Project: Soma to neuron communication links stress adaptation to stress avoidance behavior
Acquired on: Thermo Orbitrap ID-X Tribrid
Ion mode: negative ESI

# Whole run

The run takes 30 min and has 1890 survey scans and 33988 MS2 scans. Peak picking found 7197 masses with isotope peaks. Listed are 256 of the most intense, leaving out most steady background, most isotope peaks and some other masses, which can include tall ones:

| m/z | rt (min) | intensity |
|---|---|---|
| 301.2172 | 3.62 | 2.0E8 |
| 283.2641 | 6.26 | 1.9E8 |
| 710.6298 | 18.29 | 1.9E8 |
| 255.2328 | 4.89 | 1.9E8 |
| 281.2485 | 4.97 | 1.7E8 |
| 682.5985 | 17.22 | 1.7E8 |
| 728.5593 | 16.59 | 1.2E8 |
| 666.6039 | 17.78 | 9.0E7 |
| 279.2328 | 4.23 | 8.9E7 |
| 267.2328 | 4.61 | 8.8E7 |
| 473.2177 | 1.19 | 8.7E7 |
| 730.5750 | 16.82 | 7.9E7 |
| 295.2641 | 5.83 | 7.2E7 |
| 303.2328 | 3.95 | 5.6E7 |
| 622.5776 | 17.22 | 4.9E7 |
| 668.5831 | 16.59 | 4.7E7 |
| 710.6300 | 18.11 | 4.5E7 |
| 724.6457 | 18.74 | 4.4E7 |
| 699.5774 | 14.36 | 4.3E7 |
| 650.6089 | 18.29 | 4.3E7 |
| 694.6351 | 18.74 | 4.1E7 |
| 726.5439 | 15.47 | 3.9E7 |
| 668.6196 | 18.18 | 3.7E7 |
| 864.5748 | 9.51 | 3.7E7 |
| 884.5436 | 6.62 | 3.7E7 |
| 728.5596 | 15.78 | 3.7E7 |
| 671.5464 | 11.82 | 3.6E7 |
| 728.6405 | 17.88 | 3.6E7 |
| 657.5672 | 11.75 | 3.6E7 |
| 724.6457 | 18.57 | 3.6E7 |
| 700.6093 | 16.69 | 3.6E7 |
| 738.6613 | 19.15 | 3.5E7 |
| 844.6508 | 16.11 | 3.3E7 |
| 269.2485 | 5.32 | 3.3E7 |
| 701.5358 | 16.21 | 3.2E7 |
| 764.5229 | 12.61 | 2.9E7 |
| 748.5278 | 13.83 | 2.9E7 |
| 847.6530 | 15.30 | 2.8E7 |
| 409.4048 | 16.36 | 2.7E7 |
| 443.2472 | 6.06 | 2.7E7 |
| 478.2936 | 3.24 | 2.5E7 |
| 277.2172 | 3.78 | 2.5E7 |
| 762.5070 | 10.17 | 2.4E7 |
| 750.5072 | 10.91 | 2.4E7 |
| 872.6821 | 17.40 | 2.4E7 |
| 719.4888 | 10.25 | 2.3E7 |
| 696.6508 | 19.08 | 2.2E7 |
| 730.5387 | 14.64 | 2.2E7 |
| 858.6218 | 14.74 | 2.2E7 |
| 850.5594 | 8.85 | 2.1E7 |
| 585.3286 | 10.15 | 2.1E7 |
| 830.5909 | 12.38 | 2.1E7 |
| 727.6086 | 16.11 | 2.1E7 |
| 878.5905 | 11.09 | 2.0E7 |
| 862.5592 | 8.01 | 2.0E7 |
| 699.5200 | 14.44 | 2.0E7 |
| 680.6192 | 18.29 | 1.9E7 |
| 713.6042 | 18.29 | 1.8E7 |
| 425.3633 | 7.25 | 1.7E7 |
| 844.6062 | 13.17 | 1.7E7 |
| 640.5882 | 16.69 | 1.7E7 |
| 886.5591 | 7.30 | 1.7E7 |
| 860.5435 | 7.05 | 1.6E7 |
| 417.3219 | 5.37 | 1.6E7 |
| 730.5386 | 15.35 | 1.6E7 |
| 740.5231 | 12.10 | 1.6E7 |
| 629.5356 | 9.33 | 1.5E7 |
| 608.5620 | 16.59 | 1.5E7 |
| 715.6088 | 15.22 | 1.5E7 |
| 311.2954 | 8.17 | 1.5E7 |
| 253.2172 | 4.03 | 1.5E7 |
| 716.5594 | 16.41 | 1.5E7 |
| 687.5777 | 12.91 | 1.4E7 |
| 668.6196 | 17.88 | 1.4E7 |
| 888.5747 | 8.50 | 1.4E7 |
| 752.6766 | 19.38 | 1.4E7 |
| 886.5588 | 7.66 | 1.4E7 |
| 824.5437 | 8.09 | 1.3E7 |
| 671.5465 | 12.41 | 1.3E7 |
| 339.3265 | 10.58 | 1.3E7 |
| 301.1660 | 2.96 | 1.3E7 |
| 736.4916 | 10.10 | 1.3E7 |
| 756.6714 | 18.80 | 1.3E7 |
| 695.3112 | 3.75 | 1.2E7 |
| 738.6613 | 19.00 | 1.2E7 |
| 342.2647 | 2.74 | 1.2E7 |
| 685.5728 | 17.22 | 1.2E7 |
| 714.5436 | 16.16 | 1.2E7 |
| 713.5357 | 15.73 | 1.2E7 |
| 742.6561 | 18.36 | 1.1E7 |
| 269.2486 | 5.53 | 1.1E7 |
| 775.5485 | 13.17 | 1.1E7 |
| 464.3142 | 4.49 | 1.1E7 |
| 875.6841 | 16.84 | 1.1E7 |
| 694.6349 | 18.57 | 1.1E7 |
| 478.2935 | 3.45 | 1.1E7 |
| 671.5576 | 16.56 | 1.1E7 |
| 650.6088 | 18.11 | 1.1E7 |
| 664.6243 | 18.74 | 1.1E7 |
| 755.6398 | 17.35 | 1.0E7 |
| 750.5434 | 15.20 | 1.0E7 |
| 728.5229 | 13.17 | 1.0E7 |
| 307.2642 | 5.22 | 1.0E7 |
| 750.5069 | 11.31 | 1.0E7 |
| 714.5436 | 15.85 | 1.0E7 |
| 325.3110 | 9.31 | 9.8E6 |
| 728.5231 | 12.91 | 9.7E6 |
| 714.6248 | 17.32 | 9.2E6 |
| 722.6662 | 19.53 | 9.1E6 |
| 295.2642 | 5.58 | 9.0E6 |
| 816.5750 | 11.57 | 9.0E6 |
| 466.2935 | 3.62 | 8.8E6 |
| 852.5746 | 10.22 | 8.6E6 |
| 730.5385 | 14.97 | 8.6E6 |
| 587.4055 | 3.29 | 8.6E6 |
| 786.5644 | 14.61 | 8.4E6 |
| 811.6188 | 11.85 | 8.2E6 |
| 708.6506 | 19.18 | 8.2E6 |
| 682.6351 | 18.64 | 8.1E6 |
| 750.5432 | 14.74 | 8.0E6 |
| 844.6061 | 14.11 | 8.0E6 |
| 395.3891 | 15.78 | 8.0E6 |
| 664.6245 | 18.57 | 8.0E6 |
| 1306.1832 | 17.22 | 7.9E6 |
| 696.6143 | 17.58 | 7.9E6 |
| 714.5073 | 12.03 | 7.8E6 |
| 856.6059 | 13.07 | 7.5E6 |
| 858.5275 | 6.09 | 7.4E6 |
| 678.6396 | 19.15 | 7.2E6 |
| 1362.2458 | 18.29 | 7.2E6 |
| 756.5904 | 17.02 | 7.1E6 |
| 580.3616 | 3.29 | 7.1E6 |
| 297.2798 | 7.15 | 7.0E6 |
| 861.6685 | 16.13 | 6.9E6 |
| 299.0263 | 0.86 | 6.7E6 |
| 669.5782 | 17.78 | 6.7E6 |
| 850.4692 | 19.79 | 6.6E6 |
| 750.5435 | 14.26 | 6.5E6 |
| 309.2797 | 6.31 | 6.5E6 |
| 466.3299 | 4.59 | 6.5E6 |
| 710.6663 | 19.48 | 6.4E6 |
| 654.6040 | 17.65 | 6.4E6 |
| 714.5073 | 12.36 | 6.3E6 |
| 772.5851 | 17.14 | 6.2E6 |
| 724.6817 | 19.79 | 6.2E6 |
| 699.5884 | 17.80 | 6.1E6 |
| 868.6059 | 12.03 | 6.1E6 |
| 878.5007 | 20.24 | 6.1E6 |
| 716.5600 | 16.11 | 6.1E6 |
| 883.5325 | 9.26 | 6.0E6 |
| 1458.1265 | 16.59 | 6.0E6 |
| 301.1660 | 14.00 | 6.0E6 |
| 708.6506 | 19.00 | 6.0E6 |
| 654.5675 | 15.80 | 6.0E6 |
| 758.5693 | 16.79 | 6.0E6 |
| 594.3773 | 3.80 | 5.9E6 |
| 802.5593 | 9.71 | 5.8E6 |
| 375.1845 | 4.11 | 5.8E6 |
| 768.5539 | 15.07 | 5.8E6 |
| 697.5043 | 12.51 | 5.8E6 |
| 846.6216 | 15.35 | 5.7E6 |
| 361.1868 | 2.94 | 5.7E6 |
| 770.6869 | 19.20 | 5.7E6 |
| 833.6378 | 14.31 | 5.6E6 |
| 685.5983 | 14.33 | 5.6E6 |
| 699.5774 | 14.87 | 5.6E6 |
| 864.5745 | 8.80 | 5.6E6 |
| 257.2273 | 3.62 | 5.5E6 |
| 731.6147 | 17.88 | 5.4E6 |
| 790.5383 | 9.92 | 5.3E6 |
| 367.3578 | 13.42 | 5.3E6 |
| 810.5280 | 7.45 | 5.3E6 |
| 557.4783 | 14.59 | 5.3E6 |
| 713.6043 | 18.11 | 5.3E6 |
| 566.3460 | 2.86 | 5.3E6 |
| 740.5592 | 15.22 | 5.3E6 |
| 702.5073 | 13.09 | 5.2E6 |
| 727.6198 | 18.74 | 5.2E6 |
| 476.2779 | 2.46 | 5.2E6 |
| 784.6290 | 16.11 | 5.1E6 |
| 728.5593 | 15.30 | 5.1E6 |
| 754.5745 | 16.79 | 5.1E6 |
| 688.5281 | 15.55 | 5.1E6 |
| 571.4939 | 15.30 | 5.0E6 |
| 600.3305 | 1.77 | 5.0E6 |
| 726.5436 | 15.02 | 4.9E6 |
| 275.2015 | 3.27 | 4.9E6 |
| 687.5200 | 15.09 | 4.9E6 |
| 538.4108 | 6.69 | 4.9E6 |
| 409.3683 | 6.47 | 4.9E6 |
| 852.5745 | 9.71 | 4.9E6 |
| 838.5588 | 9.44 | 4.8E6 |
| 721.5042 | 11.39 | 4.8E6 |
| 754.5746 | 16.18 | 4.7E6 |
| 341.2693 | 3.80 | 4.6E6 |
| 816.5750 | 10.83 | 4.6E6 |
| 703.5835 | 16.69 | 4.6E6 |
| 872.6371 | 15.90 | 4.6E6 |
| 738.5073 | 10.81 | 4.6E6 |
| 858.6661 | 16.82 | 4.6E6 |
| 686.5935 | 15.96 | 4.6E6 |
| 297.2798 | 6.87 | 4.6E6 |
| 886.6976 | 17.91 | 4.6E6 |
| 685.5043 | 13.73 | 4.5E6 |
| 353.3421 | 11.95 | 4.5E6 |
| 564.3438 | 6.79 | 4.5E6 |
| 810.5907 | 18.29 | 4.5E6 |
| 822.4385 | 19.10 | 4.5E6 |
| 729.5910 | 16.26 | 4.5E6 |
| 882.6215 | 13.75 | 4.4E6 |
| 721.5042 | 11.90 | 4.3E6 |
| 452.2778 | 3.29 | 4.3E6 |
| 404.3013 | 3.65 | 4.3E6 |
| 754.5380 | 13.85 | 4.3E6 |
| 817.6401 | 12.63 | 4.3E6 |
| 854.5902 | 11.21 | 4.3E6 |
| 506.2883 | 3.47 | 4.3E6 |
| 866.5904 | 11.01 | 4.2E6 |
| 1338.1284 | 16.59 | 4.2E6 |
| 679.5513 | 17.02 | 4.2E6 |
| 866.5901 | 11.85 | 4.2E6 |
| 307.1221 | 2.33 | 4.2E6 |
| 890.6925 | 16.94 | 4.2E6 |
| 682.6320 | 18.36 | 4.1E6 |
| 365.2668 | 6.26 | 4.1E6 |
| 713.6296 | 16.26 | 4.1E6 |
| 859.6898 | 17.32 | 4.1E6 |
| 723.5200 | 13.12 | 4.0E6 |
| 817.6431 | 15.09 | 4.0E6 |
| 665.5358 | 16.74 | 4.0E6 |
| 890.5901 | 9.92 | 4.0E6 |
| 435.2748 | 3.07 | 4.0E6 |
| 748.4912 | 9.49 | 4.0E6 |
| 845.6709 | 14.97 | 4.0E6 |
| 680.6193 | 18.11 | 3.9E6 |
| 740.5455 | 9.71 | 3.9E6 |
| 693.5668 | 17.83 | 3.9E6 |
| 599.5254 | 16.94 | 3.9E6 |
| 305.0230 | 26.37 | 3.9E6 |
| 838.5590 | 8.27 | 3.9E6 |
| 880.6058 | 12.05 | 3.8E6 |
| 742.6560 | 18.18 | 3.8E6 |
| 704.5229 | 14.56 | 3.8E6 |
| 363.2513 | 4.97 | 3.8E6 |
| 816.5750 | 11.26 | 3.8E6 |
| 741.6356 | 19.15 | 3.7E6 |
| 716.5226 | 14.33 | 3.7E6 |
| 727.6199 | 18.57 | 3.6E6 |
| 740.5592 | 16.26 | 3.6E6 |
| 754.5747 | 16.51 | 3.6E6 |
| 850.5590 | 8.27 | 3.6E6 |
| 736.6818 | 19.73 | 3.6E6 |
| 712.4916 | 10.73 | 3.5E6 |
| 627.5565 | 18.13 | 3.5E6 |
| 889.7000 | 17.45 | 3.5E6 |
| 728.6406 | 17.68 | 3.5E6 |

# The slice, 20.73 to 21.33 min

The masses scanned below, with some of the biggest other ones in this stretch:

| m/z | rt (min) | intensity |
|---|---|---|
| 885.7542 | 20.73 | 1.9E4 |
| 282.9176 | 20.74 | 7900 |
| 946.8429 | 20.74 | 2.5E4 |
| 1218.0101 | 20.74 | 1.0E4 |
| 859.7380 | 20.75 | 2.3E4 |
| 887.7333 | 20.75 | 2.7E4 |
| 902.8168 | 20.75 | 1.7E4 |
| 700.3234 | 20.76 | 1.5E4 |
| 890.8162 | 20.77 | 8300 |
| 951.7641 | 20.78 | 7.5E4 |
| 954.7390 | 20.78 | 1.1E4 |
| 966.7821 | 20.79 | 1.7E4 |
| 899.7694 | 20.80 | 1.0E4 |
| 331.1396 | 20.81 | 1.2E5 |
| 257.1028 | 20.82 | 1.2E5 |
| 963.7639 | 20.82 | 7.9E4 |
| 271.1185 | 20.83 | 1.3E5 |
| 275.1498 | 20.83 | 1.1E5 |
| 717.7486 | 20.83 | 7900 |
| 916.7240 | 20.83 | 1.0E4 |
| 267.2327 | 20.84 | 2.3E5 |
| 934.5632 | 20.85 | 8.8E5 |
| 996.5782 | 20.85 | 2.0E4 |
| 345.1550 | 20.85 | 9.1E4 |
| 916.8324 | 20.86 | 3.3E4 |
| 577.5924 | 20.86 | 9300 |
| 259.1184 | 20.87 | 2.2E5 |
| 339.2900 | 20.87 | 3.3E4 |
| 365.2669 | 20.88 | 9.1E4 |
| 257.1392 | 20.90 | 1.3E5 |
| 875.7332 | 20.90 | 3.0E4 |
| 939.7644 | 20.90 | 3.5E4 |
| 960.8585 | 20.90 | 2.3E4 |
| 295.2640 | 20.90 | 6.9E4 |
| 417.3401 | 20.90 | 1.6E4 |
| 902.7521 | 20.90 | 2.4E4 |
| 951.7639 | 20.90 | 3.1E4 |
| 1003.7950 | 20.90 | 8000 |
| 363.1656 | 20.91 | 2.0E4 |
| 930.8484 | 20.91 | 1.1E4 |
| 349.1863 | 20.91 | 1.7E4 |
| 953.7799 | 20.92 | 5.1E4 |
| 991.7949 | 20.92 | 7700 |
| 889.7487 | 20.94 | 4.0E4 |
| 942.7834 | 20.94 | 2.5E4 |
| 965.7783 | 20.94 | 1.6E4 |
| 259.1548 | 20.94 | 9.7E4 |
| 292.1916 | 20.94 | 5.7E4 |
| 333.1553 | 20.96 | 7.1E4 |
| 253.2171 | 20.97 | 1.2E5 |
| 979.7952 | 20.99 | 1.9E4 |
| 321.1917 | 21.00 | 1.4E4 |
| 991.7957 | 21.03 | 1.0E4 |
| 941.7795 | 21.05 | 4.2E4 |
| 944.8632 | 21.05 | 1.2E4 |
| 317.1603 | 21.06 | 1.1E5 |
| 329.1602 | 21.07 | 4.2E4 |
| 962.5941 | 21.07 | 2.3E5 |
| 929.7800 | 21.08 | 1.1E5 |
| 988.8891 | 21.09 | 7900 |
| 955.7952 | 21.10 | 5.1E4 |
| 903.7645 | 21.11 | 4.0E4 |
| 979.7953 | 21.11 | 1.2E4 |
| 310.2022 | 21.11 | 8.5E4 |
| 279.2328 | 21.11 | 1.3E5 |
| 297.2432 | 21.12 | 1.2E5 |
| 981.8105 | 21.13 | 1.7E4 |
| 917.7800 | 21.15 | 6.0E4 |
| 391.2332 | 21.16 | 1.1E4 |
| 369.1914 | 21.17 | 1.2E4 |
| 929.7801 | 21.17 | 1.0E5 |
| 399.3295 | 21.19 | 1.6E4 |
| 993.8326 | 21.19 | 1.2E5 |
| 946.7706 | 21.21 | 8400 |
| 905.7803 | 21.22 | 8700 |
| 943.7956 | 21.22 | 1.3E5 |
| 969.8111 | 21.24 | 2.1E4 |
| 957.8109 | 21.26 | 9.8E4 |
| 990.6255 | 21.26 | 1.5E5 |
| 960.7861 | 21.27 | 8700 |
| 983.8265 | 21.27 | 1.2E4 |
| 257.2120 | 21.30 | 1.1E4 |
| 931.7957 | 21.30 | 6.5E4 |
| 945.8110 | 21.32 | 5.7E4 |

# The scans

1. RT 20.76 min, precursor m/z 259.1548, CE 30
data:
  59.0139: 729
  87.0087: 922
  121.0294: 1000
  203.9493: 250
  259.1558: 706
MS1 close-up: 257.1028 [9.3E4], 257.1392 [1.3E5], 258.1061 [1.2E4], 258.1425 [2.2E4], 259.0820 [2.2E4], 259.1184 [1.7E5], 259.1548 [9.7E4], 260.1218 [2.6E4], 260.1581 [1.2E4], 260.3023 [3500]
Assigned product ions: 121.0294 C7H5O2-, 87.0087 C3H3O3-, 59.0139 C2H3O2-. Ion formula C13H23O5-; adduct and structure open.

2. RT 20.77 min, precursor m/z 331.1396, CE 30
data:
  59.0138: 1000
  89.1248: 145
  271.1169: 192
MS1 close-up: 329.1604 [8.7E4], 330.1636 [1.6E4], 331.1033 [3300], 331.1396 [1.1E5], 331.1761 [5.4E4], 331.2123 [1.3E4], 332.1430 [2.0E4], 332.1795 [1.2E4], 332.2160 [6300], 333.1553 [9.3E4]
Ion formula C15H23O8-; adduct and structure open.

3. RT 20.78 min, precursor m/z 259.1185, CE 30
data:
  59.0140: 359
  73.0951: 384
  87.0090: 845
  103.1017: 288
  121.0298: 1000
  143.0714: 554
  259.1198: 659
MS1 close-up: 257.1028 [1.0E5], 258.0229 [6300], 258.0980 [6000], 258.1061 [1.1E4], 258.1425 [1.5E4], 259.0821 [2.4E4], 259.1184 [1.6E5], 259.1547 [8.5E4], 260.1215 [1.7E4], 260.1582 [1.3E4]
Ion formula C12H19O6-; adduct and structure open.

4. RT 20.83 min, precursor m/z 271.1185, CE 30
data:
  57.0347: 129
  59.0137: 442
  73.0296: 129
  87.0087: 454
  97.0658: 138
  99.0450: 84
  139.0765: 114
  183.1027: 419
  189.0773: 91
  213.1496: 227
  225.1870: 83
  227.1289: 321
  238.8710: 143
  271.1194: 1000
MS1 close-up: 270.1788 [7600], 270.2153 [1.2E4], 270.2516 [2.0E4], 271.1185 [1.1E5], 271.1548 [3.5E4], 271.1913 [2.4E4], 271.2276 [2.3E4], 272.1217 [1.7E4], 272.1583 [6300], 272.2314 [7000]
Assigned ions: 183.1027 C10H15O3-, 87.0087 C3H3O3-, 59.0137 C2H3O2-. Ion formula C13H19O6-; adduct and structure open.

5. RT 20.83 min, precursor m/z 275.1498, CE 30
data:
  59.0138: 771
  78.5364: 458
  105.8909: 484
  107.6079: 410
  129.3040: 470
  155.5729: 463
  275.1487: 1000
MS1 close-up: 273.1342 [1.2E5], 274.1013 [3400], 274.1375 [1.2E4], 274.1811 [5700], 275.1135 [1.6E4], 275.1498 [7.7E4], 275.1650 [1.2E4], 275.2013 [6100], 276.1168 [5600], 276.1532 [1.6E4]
Best ion formula, uncertain: C13H23O6-. Much of the strong signal is not assigned to this ion.

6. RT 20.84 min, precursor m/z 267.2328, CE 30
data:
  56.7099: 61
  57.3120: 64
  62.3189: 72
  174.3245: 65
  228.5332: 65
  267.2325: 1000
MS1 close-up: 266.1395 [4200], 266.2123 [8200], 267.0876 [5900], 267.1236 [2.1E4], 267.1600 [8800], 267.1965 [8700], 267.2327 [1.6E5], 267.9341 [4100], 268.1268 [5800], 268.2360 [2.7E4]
Best ion formula, uncertain: C17H31O2-. This scan alone may not settle the call.

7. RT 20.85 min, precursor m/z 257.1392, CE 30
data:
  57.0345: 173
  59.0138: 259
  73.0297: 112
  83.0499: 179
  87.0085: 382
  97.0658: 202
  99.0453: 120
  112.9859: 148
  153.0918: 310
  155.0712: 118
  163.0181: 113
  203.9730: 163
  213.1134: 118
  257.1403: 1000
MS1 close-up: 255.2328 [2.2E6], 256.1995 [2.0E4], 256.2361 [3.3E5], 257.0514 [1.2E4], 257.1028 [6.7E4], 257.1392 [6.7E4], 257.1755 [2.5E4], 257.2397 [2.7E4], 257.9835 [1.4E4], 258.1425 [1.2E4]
Fragments: 153.0918 C9H13O2-, 87.0085 C3H3O3-, 59.0138 C2H3O2-. Ion formula C13H21O5-; adduct and structure open.

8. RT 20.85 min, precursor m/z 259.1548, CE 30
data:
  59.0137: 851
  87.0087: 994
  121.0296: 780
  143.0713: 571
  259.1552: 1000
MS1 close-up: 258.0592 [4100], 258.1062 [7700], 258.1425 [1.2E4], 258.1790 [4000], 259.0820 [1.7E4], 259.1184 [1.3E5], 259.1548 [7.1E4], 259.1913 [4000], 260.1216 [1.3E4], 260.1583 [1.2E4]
Assigned ions: 143.0713 C7H11O3-, 121.0296 C7H5O2-, 87.0087 C3H3O3-, 59.0137 C2H3O2-. Ion formula C13H23O5-; adduct and structure open.

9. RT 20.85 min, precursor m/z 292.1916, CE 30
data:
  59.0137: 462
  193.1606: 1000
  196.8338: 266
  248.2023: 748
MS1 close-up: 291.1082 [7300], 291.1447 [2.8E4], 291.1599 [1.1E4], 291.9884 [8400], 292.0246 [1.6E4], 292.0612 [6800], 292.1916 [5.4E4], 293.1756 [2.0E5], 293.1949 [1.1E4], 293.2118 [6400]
Assigned product ions: 248.2023 C16H26NO-, 193.1606 C13H21O-, 59.0137 C2H3O2-. Ion formula C17H26NO3-; adduct and structure open.

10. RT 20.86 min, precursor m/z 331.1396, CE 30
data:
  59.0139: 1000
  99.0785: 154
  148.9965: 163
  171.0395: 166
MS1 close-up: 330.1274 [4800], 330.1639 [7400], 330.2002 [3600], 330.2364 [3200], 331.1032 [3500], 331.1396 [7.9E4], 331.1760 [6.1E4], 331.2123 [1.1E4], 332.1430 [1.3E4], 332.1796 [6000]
Ion formula C15H23O8-; adduct and structure open.

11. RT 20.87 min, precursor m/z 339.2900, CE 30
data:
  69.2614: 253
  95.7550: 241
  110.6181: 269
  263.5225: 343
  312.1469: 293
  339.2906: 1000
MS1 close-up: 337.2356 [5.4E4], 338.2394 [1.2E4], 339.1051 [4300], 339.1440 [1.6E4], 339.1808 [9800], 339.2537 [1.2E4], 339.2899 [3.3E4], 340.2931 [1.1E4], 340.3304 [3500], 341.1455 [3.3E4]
Best ion formula, uncertain: C21H39O3-. This scan alone may not settle the call. Much of the strong signal is not assigned to this ion. The spectrum may be mixed.

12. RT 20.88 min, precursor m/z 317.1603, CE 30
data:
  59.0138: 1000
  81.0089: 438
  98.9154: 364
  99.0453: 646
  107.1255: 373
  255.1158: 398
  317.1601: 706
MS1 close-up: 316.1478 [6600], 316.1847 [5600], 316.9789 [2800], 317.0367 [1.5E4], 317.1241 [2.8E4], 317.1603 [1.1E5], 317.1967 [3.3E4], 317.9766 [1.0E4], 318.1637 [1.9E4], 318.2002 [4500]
Ion formula C15H25O7-; adduct and structure open. This scan alone may not settle the call.

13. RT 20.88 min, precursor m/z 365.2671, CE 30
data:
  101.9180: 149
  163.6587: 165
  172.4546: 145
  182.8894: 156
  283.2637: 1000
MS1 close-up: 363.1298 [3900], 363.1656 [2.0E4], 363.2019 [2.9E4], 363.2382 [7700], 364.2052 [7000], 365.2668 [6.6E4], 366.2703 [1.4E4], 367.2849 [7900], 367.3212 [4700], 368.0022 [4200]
Best ion formula, uncertain: C20H38NaO4-. Another ion of the same compound would help confirm this.

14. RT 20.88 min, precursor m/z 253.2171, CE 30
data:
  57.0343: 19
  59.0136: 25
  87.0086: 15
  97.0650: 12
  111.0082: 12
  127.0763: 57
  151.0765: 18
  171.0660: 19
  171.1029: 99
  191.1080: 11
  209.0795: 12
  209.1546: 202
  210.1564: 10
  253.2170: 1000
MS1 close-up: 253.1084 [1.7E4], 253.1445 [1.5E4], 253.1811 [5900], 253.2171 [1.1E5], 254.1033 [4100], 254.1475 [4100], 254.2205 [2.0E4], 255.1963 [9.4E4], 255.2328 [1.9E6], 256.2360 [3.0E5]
Assigned product ions: 209.1546 C13H21O2-, 127.0763 C7H11O2-. Ion C16H29O2-, likely [M-H]- of C16H30O2; structure open. Class: Fatty Acyls.

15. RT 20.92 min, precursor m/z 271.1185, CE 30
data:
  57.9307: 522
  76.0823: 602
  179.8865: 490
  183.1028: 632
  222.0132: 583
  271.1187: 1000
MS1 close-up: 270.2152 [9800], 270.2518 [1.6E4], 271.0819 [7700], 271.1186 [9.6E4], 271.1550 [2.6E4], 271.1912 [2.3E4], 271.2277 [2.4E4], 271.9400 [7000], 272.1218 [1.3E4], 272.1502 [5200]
Ion formula C13H19O6-; adduct and structure open. This scan alone may not settle the call.

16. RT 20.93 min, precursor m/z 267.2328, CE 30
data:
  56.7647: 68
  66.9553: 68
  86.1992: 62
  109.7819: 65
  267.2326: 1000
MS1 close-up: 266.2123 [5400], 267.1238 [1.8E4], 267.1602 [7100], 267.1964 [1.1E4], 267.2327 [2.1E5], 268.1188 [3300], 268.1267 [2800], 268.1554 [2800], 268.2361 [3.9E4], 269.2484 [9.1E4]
Best ion formula, uncertain: C17H31O2-. This scan alone may not settle the call.

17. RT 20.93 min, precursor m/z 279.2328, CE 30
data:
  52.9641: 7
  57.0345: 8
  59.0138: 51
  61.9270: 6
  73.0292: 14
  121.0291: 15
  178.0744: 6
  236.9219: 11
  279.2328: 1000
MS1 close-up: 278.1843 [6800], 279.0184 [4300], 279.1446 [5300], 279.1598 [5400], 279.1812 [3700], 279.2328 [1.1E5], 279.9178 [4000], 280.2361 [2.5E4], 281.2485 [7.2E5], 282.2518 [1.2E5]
Assigned ions: 73.0292 C3H5O2-, 59.0138 C2H3O2-. Ion C18H31O2-, likely [M-H]- of C18H32O2; structure open.
Ranked candidates for C18H32O2 [M-H]-:
- 4-(4-pentylcyclohexyl)cyclohexane-1-carboxylic acid, CCCCCC1CCC(C2CCC(C(=O)O)CC2)CC1: 0.41
- CCCCCCC1OCC2(CO)C(C)C=C(C)C1C2C: 0.03
- 1-cyclohexyl-4-pentylcyclohexane-1-carboxylic acid, CCCCCC1CCC(C(=O)O)(C2CCCCC2)CC1: 0.03
- CCCCCCCC1CCC2CC(C(=O)O)CCC2C1: 0.03
- none of these: 0.50

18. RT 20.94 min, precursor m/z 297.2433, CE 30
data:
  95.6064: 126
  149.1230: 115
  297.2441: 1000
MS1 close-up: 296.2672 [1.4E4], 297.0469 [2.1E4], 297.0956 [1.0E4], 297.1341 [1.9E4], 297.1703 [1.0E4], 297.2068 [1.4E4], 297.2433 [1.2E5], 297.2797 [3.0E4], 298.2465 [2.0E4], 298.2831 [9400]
Best ion formula, uncertain: C18H33O3-. This scan alone may not settle the call.

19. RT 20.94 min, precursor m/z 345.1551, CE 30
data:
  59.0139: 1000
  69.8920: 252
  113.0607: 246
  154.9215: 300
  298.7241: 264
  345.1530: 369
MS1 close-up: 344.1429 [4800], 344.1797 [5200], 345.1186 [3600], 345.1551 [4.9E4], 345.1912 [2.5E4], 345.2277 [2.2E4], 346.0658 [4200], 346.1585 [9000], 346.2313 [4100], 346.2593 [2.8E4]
Assigned product ions: 113.0607 C6H9O2-, 59.0139 C2H3O2-. Best ion formula, uncertain: C16H25O8-. The spectrum may be mixed.

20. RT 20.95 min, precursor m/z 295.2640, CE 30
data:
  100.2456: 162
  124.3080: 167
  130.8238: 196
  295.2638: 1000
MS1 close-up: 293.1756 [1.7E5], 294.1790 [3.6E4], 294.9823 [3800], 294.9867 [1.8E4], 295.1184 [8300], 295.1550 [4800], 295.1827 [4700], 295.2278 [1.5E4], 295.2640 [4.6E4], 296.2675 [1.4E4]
Best ion formula, uncertain: C19H35O2-. This scan alone may not settle the call. The spectrum may be mixed.

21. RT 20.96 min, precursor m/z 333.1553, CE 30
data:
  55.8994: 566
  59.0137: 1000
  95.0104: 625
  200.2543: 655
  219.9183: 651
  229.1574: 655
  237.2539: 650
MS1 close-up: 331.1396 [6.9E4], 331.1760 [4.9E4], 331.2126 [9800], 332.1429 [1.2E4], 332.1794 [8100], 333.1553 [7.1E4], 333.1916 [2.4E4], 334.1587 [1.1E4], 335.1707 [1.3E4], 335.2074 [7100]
Best ion formula, uncertain: C15H25O8-. This scan alone may not settle the call. Much of the strong signal is not assigned to this ion.

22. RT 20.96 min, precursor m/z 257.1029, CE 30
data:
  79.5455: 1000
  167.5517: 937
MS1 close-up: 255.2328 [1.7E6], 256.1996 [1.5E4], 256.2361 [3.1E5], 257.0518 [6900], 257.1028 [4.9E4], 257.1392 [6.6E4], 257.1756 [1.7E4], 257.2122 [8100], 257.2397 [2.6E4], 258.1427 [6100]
Ion formula C12H17O6-; adduct and structure open. This scan alone may not settle the call. The spectrum may be mixed.

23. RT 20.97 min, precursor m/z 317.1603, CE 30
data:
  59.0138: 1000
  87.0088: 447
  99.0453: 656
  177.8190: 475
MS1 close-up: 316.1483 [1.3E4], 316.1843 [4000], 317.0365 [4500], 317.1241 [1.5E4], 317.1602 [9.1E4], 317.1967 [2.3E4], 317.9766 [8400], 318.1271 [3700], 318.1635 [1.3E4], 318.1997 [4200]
Assigned ions: 99.0453 C5H7O2-, 59.0138 C2H3O2-. Ion formula C15H25O7-; adduct and structure open.

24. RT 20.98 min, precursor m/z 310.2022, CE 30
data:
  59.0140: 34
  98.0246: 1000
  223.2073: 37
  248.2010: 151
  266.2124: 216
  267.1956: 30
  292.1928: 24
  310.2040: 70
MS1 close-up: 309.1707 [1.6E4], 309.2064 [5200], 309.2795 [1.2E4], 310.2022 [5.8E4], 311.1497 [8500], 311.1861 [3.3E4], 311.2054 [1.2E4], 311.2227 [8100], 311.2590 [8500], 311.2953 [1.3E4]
Fragment formulas: 266.2124 C16H28NO2-, 248.2010 C16H26NO-, 98.0246 C4H4NO2-. Ion C17H28NO4-, likely [M-H]- of C17H29NO4; structure open.

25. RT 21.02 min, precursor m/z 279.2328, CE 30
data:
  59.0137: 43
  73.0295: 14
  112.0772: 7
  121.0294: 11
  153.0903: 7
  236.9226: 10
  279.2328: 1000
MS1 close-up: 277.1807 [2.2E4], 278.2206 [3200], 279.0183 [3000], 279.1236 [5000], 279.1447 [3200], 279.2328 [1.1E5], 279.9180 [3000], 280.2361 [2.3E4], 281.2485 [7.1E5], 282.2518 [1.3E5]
Assigned ions: 73.0295 C3H5O2-, 59.0137 C2H3O2-. Ion C18H31O2-, likely [M-H]- of C18H32O2; structure open.
Ranked candidates for C18H32O2 [M-H]-:
- 4-(4-pentylcyclohexyl)cyclohexane-1-carboxylic acid, CCCCCC1CCC(C2CCC(C(=O)O)CC2)CC1: 0.41
- CCCCCCC1OCC2(CO)C(C)C=C(C)C1C2C: 0.03
- 1-cyclohexyl-4-pentylcyclohexane-1-carboxylic acid, CCCCCC1CCC(C(=O)O)(C2CCCCC2)CC1: 0.03
- CCCCCCCC1CCC2CC(C(=O)O)CCC2C1: 0.03
- none of these: 0.50

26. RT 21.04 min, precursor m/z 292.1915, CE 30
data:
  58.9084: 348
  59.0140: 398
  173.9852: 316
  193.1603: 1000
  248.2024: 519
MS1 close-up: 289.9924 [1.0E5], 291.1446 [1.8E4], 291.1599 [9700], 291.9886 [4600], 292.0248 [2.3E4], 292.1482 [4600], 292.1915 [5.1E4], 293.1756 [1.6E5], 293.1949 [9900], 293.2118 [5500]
Fragments: 248.2024 C16H26NO-, 193.1603 C13H21O-, 59.0140 C2H3O2-. Ion formula C17H26NO3-; adduct and structure open.

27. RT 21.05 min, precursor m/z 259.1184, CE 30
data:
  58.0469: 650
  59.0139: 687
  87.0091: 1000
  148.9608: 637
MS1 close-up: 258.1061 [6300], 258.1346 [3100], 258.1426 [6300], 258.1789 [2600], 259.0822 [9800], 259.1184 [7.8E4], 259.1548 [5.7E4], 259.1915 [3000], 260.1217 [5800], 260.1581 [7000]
Ion formula C12H19O6-; adduct and structure open.
Ranked candidates for C12H20O6 [M-H]-:
- 8-[(2S,4S)-2,4-dihydroxy-3-oxooxolan-2-yl]octanoic acid, O=C(O)CCCCCCCC1(O)OCC(O)C1=O: 0.18
- none of these: 0.82

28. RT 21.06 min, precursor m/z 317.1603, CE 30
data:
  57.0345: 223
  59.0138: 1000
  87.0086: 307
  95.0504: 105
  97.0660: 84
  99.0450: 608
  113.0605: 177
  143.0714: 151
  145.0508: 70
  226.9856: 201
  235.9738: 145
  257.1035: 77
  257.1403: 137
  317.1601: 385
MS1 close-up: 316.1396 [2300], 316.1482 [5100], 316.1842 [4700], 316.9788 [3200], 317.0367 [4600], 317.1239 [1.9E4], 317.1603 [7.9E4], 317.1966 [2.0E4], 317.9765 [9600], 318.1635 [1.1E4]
Fragments: 99.0450 C5H7O2-, 87.0086 C3H3O3-, 59.0138 C2H3O2-. Ion formula C15H25O7-; adduct and structure open.

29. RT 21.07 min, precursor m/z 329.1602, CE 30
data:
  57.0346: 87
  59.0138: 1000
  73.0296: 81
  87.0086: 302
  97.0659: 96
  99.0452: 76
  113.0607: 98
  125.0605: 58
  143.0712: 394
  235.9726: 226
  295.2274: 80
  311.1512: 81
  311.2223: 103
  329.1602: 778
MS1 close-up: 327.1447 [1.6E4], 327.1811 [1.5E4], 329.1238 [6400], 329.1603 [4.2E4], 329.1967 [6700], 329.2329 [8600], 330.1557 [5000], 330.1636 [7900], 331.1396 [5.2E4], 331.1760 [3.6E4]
Fragment formulas: 143.0712 C7H11O3-, 87.0086 C3H3O3-, 59.0138 C2H3O2-. Ion formula C16H25O7-; adduct and structure open.

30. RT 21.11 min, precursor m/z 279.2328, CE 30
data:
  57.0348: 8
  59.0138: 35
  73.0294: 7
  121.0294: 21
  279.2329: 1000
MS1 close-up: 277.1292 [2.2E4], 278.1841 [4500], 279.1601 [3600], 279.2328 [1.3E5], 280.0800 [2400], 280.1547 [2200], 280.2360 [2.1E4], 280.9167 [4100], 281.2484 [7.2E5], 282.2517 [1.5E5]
Ion C18H31O2-, likely [M-H]- of C18H32O2; structure open.
Ranked candidates for C18H32O2 [M-H]-:
- 4-(4-pentylcyclohexyl)cyclohexane-1-carboxylic acid, CCCCCC1CCC(C2CCC(C(=O)O)CC2)CC1: 0.41
- CCCCCCC1OCC2(CO)C(C)C=C(C)C1C2C: 0.03
- 1-cyclohexyl-4-pentylcyclohexane-1-carboxylic acid, CCCCCC1CCC(C(=O)O)(C2CCCCC2)CC1: 0.03
- CCCCCCCC1CCC2CC(C(=O)O)CCC2C1: 0.03
- none of these: 0.50

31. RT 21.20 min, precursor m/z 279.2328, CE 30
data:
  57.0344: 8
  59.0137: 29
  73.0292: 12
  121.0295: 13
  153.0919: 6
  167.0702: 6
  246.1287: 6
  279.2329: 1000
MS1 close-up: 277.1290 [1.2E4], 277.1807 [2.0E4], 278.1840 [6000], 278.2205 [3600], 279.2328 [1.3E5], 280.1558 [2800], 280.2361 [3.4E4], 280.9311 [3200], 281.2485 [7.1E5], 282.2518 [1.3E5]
Assigned product ions: 153.0919 C9H13O2-, 73.0292 C3H5O2-, 59.0137 C2H3O2-, 57.0344 C3H5O-. Ion C18H31O2-, likely [M-H]- of C18H32O2; structure open.
Ranked candidates for C18H32O2 [M-H]-:
- 4-(4-pentylcyclohexyl)cyclohexane-1-carboxylic acid, CCCCCC1CCC(C2CCC(C(=O)O)CC2)CC1: 0.41
- CCCCCCC1OCC2(CO)C(C)C=C(C)C1C2C: 0.03
- 1-cyclohexyl-4-pentylcyclohexane-1-carboxylic acid, CCCCCC1CCC(C(=O)O)(C2CCCCC2)CC1: 0.03
- CCCCCCCC1CCC2CC(C(=O)O)CCC2C1: 0.03
- none of these: 0.50

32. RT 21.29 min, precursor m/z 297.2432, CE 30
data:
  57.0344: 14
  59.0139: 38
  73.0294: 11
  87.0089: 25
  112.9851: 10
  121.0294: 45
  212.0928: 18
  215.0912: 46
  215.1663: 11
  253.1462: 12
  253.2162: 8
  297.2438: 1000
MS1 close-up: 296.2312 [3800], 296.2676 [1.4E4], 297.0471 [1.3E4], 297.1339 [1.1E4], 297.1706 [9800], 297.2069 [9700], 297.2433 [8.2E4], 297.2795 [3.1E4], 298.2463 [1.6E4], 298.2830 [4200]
Ion C18H33O3-, likely [M-H]- of C18H34O3; structure open. The spectrum may be mixed.

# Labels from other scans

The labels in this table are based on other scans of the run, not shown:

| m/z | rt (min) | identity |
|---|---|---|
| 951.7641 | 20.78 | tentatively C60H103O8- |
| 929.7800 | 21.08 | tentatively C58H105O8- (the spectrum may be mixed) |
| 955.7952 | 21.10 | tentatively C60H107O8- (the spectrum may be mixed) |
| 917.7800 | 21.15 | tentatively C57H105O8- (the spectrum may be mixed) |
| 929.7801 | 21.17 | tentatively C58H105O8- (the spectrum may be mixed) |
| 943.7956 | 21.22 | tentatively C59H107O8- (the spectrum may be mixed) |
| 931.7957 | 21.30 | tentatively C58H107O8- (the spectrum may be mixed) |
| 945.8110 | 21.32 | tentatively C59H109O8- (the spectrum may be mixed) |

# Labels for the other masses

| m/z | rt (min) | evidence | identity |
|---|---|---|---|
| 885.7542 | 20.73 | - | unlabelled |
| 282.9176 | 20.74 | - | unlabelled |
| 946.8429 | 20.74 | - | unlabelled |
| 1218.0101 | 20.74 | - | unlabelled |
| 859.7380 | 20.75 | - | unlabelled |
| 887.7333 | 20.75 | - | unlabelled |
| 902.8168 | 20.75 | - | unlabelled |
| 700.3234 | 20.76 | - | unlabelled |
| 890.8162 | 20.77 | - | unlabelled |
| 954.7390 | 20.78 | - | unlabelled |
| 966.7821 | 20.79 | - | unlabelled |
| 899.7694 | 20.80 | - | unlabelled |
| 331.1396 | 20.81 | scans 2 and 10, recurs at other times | C15H23O8- (perhaps background, or a peak's tail) |
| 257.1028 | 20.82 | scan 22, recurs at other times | probably C12H17O6- (the spectrum may be mixed) (perhaps background, or a peak's tail) |
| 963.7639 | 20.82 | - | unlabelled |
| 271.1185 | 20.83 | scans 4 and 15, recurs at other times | C13H19O6- (perhaps background, or a peak's tail) |
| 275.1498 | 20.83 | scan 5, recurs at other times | tentatively C13H23O6- (the spectrum may be mixed) (perhaps background, or a peak's tail) |
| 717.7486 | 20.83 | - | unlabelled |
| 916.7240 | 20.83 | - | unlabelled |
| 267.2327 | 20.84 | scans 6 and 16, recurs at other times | tentatively C17H31O2- (perhaps background, or a peak's tail) |
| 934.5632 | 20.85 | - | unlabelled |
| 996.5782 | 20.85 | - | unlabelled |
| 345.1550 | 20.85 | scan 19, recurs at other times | tentatively C16H25O8- (the spectrum may be mixed) (perhaps background, or a peak's tail) |
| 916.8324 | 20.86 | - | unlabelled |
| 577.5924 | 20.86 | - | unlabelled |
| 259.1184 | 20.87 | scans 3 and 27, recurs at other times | C12H19O6- (perhaps background, or a peak's tail) |
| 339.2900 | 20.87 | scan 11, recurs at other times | tentatively C21H39O3- (the spectrum may be mixed) (perhaps background, or a peak's tail) |
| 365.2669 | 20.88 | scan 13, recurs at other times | tentatively C20H38NaO4- (perhaps background, or a peak's tail) |
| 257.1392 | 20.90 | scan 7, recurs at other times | C13H21O5- (perhaps background, or a peak's tail) |
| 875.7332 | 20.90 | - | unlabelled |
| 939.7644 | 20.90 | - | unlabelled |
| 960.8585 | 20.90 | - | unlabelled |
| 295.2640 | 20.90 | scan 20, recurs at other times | tentatively C19H35O2- (the spectrum may be mixed) (perhaps background, or a peak's tail) |
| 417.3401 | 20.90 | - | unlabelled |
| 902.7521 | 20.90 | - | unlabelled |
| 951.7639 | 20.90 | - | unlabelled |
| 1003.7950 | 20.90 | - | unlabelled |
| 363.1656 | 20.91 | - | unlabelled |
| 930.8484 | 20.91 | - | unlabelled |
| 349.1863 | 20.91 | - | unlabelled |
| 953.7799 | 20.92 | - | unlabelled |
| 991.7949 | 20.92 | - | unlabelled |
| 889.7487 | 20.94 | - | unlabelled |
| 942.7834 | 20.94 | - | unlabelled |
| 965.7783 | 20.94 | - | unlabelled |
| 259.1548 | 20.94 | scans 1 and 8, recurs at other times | C13H23O5- (perhaps background, or a peak's tail) |
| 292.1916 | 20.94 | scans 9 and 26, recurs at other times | C17H26NO3- (perhaps background, or a peak's tail) |
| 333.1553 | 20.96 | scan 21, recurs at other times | tentatively C15H25O8- (the spectrum may be mixed) (perhaps background, or a peak's tail) |
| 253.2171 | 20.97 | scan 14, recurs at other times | probably C16H30O2 [M-H]- (perhaps background, or a peak's tail) |
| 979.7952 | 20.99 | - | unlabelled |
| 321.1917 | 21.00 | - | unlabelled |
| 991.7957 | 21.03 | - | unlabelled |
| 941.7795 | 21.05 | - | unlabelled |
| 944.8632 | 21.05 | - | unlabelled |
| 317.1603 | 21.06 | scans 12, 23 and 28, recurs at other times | probably C15H25O7- (perhaps background, or a peak's tail) |
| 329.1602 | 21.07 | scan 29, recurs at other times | C16H25O7- (perhaps background, or a peak's tail) |
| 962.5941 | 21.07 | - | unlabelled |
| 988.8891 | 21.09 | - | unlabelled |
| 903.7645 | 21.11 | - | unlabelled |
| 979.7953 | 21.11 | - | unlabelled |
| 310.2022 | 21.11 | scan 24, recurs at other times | probably C17H29NO4 [M-H]- (perhaps background, or a peak's tail) |
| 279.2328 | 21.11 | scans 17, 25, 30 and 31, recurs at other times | probably C18H32O2 [M-H]- (perhaps background, or a peak's tail) |
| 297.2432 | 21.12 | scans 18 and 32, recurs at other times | probably C18H34O3 [M-H]- (the spectrum may be mixed) (perhaps background, or a peak's tail) |
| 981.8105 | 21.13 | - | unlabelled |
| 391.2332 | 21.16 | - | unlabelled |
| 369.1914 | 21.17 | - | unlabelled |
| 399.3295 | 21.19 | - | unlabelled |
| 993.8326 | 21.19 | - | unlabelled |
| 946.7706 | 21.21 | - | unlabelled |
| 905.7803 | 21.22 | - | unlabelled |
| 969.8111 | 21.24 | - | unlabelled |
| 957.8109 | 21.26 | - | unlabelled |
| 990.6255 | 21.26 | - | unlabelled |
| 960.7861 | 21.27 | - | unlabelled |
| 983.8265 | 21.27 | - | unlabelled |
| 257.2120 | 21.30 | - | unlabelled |